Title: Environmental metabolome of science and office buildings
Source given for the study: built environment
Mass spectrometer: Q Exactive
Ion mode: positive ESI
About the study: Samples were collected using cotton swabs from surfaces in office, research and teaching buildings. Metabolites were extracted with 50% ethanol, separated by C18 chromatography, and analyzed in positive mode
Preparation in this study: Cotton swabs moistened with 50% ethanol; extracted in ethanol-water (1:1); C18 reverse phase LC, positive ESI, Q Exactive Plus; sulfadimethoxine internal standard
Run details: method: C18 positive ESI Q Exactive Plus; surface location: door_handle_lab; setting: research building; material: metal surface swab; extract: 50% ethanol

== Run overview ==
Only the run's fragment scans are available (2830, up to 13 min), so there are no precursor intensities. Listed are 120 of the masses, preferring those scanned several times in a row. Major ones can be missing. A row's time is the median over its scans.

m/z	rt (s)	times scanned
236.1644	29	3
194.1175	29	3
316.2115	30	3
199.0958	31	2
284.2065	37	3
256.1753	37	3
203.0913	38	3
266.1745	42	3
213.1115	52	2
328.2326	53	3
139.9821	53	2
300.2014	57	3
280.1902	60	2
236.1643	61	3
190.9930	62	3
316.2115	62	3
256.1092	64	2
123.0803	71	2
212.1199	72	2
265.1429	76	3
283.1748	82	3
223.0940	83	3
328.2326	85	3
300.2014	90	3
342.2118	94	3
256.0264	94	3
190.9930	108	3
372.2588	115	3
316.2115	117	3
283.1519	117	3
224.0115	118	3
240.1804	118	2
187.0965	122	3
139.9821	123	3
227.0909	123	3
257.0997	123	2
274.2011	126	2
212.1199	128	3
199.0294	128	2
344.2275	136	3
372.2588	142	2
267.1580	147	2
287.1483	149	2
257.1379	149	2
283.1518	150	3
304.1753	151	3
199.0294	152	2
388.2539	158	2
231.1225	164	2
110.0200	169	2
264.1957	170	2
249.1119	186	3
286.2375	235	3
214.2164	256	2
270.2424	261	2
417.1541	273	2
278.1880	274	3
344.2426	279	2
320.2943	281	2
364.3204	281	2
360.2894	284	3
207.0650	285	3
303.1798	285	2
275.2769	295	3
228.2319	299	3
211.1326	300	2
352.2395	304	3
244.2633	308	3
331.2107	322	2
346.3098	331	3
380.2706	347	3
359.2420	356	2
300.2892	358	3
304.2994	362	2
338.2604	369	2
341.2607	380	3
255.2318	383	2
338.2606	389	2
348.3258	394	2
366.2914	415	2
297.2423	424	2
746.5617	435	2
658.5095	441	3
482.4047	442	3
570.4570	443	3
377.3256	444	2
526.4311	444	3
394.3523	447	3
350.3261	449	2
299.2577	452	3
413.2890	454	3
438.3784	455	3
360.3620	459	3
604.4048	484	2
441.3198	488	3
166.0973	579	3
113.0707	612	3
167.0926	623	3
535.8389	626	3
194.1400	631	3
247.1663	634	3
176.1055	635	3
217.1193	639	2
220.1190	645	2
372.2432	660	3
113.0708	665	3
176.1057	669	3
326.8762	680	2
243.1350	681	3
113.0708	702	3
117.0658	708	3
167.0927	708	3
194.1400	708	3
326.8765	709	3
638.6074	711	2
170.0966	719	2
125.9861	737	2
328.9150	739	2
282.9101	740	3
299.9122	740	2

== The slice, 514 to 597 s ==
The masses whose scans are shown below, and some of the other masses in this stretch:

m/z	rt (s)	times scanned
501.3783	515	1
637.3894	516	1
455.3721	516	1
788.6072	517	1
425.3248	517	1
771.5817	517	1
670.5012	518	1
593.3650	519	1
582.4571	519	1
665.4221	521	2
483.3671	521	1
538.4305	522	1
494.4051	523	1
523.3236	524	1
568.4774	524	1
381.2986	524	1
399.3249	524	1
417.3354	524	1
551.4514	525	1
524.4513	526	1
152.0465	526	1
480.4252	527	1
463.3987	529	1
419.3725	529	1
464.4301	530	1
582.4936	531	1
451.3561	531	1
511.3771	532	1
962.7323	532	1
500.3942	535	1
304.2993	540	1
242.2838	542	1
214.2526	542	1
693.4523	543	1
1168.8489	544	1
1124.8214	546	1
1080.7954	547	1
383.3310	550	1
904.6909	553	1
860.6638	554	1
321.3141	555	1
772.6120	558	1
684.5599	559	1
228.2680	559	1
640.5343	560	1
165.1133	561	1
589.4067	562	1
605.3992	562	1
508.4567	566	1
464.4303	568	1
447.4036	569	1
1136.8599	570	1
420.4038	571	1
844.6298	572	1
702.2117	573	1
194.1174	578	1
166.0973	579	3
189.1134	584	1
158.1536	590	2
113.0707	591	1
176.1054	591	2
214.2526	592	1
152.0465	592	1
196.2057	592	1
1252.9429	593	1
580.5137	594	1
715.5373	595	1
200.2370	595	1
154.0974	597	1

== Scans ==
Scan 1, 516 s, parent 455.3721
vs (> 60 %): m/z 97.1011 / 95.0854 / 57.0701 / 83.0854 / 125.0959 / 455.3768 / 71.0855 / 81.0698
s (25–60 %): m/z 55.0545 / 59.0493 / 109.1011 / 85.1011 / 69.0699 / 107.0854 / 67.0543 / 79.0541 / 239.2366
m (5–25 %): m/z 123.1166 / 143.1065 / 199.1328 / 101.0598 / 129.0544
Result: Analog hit: MG 24:1 | [M+H]+ | delta +13.9793 | +O -H2. That gives C27H50O5 ([M+H]+). Treat the relationship as a lead only.

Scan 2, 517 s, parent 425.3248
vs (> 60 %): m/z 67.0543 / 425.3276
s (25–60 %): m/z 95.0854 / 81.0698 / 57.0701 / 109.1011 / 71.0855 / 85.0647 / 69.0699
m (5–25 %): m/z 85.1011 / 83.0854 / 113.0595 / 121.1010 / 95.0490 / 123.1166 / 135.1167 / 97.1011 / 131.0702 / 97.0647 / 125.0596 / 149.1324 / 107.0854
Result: Composition C25H45O5+; not identified further. Confidence 0.99.

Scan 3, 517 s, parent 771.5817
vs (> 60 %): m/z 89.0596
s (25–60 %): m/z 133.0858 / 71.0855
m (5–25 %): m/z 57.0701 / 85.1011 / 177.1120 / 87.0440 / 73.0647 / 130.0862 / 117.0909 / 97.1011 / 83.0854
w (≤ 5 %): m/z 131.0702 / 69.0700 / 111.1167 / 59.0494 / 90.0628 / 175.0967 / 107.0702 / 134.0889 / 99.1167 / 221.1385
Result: Composition C40H83O13+; not identified further. Confidence 0.99. Likely class: Organooxygen compounds.

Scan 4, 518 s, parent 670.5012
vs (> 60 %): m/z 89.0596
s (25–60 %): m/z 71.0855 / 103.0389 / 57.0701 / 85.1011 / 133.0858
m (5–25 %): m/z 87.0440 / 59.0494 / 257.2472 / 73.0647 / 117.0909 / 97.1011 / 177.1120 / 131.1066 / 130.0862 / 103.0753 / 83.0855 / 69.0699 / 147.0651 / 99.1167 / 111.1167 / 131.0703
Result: Ranked ion formulas (unconfirmed): C34H73NO9P+, score 0.22. By mass alone: 103.0389 C4H7O3+, 89.0596 C4H9O2+, 85.1011 C6H13+, 71.0855 C5H11+, 57.0701 C4H9+. Often a marker: 89.0596 (polyethylene glycol unit); isomers are possible.

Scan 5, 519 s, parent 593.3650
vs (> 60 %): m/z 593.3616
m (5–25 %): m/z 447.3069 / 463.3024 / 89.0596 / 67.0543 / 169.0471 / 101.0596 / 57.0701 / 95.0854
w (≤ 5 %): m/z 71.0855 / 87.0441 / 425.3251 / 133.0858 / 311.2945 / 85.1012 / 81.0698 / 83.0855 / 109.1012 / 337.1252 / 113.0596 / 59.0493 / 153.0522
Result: Losses from the precursor: C6H10O4 to 447.3069. By mass alone: 101.0596 C5H9O2+, 95.0854 C7H11+, 89.0596 C4H9O2+, 67.0543 C5H7+, 57.0701 C4H9+. Often a marker: 89.0596 (polyethylene glycol unit); isomers are possible.

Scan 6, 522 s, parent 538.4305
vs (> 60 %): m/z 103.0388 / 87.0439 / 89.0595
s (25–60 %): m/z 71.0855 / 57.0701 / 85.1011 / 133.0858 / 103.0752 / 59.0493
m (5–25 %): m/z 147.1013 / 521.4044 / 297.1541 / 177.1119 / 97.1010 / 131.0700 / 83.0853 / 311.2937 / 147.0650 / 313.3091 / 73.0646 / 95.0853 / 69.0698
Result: Ion C28H60NO8+, likely [M+NH4]+ of C28H56O8; structure open. Confidence 0.97.

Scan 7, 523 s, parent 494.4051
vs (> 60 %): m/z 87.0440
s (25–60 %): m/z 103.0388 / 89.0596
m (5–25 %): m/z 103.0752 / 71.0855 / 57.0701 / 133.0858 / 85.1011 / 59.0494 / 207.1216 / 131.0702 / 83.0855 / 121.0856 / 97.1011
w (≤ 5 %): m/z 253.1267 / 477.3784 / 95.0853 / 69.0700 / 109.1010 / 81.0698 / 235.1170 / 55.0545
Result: Ion C26H56NO7+, likely [M+NH4]+ of C26H52O7; structure open. Confidence 0.92.
Possible structures for C26H52O7 [M+NH4]+ (probability):
0.16 CCCCCCCCCCCCCCCCOCCOCCOCCOCCOCC(=O)O
0.84 none of these

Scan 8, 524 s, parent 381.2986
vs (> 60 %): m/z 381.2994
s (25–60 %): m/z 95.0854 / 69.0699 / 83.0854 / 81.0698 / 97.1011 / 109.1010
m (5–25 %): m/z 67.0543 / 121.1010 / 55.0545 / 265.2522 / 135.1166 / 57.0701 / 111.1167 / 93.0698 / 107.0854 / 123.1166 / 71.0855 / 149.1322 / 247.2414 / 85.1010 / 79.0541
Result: Composition C23H41O4+; not identified further. Confidence 1.00. Likely class: Glycerolipids.

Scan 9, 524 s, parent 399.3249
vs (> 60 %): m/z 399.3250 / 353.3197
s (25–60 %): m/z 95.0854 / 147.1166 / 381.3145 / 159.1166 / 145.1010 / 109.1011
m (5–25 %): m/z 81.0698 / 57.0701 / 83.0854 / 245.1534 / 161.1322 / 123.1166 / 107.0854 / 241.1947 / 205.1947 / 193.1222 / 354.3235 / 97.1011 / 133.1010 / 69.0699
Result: Composition C27H43O2+; not identified further. Confidence 1.00.

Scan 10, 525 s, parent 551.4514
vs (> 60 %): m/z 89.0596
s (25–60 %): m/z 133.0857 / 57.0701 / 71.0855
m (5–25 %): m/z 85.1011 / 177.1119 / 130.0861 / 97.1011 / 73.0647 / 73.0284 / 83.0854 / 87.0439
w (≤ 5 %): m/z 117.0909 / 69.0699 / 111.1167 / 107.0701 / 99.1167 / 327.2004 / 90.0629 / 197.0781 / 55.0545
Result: Composition C30H63O8+; not identified further. Confidence 0.97. Likely class: Organooxygen compounds.

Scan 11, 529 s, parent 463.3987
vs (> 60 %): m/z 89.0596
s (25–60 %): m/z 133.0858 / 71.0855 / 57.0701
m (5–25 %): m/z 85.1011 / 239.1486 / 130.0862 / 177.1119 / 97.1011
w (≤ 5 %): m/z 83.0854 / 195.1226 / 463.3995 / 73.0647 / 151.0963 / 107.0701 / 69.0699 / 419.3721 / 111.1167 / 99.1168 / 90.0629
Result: Ion C26H55O6+, likely [M+H]+ of C26H54O6; structure open. Confidence 0.95. Likely class: Organooxygen compounds.
Possible structures for C26H54O6 [M+H]+ (probability):
0.49 2-[2-[2-[2-(2-hexadecoxyethoxy)ethoxy]ethoxy]ethoxy]ethanol, CCCCCCCCCCCCCCCCOCCOCCOCCOCCOCCO
0.51 none of these

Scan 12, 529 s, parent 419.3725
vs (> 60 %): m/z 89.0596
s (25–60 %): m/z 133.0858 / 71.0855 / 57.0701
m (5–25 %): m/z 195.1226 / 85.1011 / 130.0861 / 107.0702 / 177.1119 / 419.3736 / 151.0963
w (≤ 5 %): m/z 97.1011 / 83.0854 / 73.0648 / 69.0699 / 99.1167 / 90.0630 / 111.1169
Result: Ion C24H51O5+, likely [M+H]+ of C24H50O5; structure open. Confidence 0.98. Likely class: Organooxygen compounds.
Possible structures for C24H50O5 [M+H]+ (probability):
0.49 2-[2-[2-(2-hexadecoxyethoxy)ethoxy]ethoxy]ethanol, CCCCCCCCCCCCCCCCOCCOCCOCCOCCO
0.51 none of these

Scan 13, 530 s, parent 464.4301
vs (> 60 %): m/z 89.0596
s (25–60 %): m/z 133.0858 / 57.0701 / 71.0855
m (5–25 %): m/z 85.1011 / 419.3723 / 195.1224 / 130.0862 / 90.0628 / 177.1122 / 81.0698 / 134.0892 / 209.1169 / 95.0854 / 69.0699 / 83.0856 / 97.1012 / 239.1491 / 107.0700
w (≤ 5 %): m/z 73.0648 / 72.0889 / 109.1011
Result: [M+NH4]+ of C26H54O5; a weak lead is 2-[2-[2-(2-octadecoxyethoxy)ethoxy]ethoxy]ethanol, CCCCCCCCCCCCCCCCCCOCCOCCOCCOCCO or something close to it. Confidence 0.51.
Possible structures for C26H54O5 [M+NH4]+ (probability):
0.27 2-[2-[2-(2-octadecoxyethoxy)ethoxy]ethoxy]ethanol, CCCCCCCCCCCCCCCCCCOCCOCCOCCOCCO
0.73 none of these

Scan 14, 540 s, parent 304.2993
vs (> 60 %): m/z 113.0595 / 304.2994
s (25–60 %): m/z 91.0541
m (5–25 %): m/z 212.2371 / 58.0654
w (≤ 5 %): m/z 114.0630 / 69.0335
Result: Composition C21H38N+; not identified further.

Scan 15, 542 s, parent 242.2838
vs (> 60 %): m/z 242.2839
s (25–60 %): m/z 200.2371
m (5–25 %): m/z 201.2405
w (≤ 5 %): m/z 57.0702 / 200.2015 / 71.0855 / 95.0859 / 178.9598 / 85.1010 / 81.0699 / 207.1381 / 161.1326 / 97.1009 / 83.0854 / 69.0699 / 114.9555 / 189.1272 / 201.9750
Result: Composition C16H36N+; not identified further. Confidence 0.96. Likely class: Organonitrogen compounds.

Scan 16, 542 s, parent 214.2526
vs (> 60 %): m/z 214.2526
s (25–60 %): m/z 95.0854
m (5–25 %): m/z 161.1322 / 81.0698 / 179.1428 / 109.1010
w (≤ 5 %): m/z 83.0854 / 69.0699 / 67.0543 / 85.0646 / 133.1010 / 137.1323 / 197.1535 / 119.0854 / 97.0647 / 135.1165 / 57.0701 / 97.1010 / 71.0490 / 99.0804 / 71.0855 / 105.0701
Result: Best ion formula, uncertain: C14H32N+.

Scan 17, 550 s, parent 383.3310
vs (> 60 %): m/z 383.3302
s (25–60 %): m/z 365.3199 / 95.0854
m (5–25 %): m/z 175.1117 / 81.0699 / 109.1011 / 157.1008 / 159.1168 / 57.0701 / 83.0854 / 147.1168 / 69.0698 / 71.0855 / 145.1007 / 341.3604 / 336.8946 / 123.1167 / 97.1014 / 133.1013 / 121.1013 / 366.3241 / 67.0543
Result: Composition C27H43O+; not identified further. Confidence 1.00. Likely class: Steroids and steroid derivatives.

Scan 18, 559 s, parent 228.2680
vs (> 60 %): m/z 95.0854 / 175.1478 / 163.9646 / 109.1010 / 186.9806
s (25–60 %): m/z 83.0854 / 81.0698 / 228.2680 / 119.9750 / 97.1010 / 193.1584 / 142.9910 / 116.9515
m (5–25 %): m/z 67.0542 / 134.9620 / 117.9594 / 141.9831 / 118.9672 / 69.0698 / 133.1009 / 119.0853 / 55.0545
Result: Best ion formula, uncertain: C15H34N+. This spectrum alone may not be enough to confirm it. Some main peaks are unassigned, so the spectrum may be mixed.

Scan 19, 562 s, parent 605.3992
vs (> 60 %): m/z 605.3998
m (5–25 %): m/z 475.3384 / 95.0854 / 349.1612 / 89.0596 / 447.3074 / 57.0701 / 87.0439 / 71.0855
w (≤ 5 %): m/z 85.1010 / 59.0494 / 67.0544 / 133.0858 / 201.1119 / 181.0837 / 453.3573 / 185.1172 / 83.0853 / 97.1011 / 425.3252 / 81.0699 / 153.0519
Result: Best ion formula, uncertain: C33H58NaO8+.

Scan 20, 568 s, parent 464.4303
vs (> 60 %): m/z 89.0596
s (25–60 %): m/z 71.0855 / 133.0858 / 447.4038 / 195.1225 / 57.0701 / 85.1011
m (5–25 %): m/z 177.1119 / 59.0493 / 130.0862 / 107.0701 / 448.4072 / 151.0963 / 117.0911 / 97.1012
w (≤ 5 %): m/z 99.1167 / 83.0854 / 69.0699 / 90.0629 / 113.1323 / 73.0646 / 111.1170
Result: [M+NH4]+ of C26H54O5; a weak lead is 2-[2-[2-(2-octadecoxyethoxy)ethoxy]ethoxy]ethanol, CCCCCCCCCCCCCCCCCCOCCOCCOCCOCCO or something close to it. Confidence 0.66. Likely class: Organooxygen compounds.

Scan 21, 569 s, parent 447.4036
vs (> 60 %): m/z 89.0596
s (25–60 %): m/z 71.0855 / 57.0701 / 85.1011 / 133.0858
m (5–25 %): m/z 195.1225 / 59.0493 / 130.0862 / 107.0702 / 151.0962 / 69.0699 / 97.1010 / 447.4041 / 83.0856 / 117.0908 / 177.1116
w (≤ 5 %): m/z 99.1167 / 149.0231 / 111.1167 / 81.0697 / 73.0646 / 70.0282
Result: Elutes with scan 20, and together they fit one molecule, C26H54O5, as [M+NH4]+ there and [M+H]+ here. So this ion is probably C26H55O5+.
Possible structures for C26H54O5 [M+H]+ (probability):
0.16 CCCCCCCCCCCCCCOCC(C)OCC(C)OCC(C)OCC(C)O (in silico)
0.05 2-[2-[2-(2-octadecoxyethoxy)ethoxy]ethoxy]ethanol, CCCCCCCCCCCCCCCCCCOCCOCCOCCOCCO
0.79 none of these

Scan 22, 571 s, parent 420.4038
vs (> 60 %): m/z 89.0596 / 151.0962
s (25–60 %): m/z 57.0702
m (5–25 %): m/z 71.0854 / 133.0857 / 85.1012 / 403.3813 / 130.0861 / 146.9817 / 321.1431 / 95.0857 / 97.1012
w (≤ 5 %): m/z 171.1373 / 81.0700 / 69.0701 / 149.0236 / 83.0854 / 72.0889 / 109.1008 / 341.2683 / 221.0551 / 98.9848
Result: Ion C24H54NO4+, likely [M+NH4]+ of C24H50O4; structure open. Confidence 0.97. Likely class: Organooxygen compounds.
Possible structures for C24H50O4 [M+NH4]+ (probability):
0.46 2-[2-(2-octadecoxyethoxy)ethoxy]ethanol, CCCCCCCCCCCCCCCCCCOCCOCCOCCO
0.06 CC(C)CCCCCCCCCCCCCCCOCCOCCOCCO (in silico)
0.48 none of these

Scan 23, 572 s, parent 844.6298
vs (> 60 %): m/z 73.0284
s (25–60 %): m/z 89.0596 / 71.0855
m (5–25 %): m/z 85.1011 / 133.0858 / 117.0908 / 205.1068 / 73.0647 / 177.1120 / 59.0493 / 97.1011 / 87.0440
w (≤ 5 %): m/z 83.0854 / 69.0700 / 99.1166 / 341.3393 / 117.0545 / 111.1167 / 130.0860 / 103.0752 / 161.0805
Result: By mass alone: 133.0858 C6H13O3+, 89.0596 C4H9O2+, 85.1011 C6H13+, 73.0284 C3H5O2+, 71.0855 C5H11+. Often a marker: 133.0858 (polyethylene glycol unit), 89.0596 (polyethylene glycol unit); isomers are possible.

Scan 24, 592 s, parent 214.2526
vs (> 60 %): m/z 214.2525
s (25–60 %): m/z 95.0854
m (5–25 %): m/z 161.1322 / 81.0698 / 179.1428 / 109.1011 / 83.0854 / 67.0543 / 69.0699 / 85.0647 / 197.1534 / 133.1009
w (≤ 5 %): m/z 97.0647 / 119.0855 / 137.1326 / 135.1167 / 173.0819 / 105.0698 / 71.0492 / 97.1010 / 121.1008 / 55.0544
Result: Best ion formula, uncertain: C14H32N+.

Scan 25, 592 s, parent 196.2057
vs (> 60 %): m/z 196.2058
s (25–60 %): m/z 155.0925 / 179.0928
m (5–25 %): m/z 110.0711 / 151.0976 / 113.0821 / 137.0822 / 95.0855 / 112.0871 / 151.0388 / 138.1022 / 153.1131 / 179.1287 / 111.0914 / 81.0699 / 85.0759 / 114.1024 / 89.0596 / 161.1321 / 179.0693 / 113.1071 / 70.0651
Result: Best ion formula, uncertain: C13H26N+. This spectrum alone may not be enough to confirm it. Some main peaks are unassigned, so the spectrum may be mixed.

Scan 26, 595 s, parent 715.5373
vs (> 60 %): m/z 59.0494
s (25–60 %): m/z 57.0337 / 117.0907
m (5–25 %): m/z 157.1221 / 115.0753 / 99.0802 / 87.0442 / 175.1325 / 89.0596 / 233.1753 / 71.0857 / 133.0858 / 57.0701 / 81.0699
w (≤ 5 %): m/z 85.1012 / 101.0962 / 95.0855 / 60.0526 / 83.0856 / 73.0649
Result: Ranked ion formulas (unconfirmed): C39H76N2O7P+, score 0.34. By mass alone: 157.1221 C9H17O2+, 117.0907 C6H13O2+, 115.0753 C6H11O2+, 59.0494 C3H7O+, 57.0337 C3H5O+.

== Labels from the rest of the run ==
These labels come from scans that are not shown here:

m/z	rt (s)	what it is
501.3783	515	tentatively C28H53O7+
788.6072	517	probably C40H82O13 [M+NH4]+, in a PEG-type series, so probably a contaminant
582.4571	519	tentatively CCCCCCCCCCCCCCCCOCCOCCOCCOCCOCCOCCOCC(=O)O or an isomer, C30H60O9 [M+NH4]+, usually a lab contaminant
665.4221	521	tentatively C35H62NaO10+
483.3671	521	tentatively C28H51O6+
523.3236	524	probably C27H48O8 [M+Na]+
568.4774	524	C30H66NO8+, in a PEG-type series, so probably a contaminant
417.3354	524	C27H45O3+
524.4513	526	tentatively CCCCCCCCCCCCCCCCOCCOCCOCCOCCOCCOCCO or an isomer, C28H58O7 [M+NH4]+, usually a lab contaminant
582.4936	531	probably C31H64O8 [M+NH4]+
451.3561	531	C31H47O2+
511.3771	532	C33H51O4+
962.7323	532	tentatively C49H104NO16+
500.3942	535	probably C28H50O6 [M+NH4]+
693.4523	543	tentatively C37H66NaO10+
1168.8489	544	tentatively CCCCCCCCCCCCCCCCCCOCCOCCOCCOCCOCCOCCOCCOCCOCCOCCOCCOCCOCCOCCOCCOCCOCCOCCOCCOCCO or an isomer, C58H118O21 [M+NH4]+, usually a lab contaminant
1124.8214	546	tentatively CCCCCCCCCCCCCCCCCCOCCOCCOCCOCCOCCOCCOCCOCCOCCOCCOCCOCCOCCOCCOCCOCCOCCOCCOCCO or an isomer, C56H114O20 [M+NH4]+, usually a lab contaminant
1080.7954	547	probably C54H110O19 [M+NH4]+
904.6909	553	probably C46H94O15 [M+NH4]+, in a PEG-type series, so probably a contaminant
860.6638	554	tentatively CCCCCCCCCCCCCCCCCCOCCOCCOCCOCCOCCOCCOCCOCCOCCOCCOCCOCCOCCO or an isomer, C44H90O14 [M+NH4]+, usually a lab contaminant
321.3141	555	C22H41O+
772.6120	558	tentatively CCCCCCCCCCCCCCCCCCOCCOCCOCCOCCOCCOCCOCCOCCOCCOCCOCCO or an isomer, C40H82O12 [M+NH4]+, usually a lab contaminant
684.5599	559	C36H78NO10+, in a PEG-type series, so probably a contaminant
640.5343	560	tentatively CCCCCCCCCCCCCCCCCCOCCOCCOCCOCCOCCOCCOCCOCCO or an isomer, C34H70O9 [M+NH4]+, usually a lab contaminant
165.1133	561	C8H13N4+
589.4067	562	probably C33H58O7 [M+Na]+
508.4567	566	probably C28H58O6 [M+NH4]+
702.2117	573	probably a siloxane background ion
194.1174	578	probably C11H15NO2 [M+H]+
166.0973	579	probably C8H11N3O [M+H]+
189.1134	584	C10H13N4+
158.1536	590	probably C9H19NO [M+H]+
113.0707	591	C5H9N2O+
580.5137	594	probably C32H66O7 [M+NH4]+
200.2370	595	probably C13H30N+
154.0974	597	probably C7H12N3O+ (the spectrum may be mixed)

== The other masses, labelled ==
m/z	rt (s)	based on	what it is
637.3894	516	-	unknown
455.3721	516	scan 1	probably C27H50O5 [M+H]+
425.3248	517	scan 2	C25H45O5+
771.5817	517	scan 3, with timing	probably [M+H]+ of the molecule that gives 788.6072 (C40H82O13), in a PEG-type series, so probably a contaminant
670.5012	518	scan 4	unknown
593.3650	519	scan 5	unknown
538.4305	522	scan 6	probably C28H56O8 [M+NH4]+
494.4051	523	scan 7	probably C26H52O7 [M+NH4]+
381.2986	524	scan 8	C23H41O4+
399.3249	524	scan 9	C27H43O2+
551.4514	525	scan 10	C30H63O8+
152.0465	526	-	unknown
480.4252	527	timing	probably [M+NH4]+ of the molecule that gives 463.3987 (C26H54O6)
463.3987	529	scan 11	probably C26H54O6 [M+H]+
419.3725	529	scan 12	probably C24H50O5 [M+H]+
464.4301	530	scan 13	tentatively 2-[2-[2-(2-octadecoxyethoxy)ethoxy]ethoxy]ethanol or an isomer, C26H54O5 [M+NH4]+, usually a lab contaminant
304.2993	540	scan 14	probably C21H38N+
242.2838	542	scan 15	C16H36N+
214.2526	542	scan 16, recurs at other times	tentatively C14H32N+ (perhaps background, or a peak's tail)
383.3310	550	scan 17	C27H43O+
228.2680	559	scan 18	tentatively C15H34N+ (the spectrum may be mixed)
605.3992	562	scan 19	tentatively C33H58NaO8+
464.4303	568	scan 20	tentatively 2-[2-[2-(2-octadecoxyethoxy)ethoxy]ethoxy]ethanol or an isomer, C26H54O5 [M+NH4]+, usually a lab contaminant
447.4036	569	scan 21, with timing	probably [M+H]+ of the molecule that gives 464.4303 (C26H54O5), usually a lab contaminant
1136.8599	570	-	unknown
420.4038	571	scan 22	probably C24H50O4 [M+NH4]+
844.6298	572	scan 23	unknown
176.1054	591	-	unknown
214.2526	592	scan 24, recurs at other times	tentatively C14H32N+ (perhaps background, or a peak's tail)
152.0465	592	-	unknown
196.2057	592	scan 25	tentatively C13H26N+ (the spectrum may be mixed)
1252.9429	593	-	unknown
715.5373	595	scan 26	unknown

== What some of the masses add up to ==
- At 517 s, 2 masses probably come from one molecule, C40H82O13, in a PEG-type series, so probably a contaminant: 788.6072 [M+NH4]+ and 771.5817 [M+H]+.
- At 529 s, 2 masses probably come from one molecule, C26H54O6: 463.3987 [M+H]+ and 480.4252 [M+NH4]+.
- At 568 s, 2 masses probably come from one molecule, tentatively 2-[2-[2-(2-octadecoxyethoxy)ethoxy]ethoxy]ethanol or an isomer (C26H54O5), usually a lab contaminant: 464.4303 [M+NH4]+ and 447.4036 [M+H]+.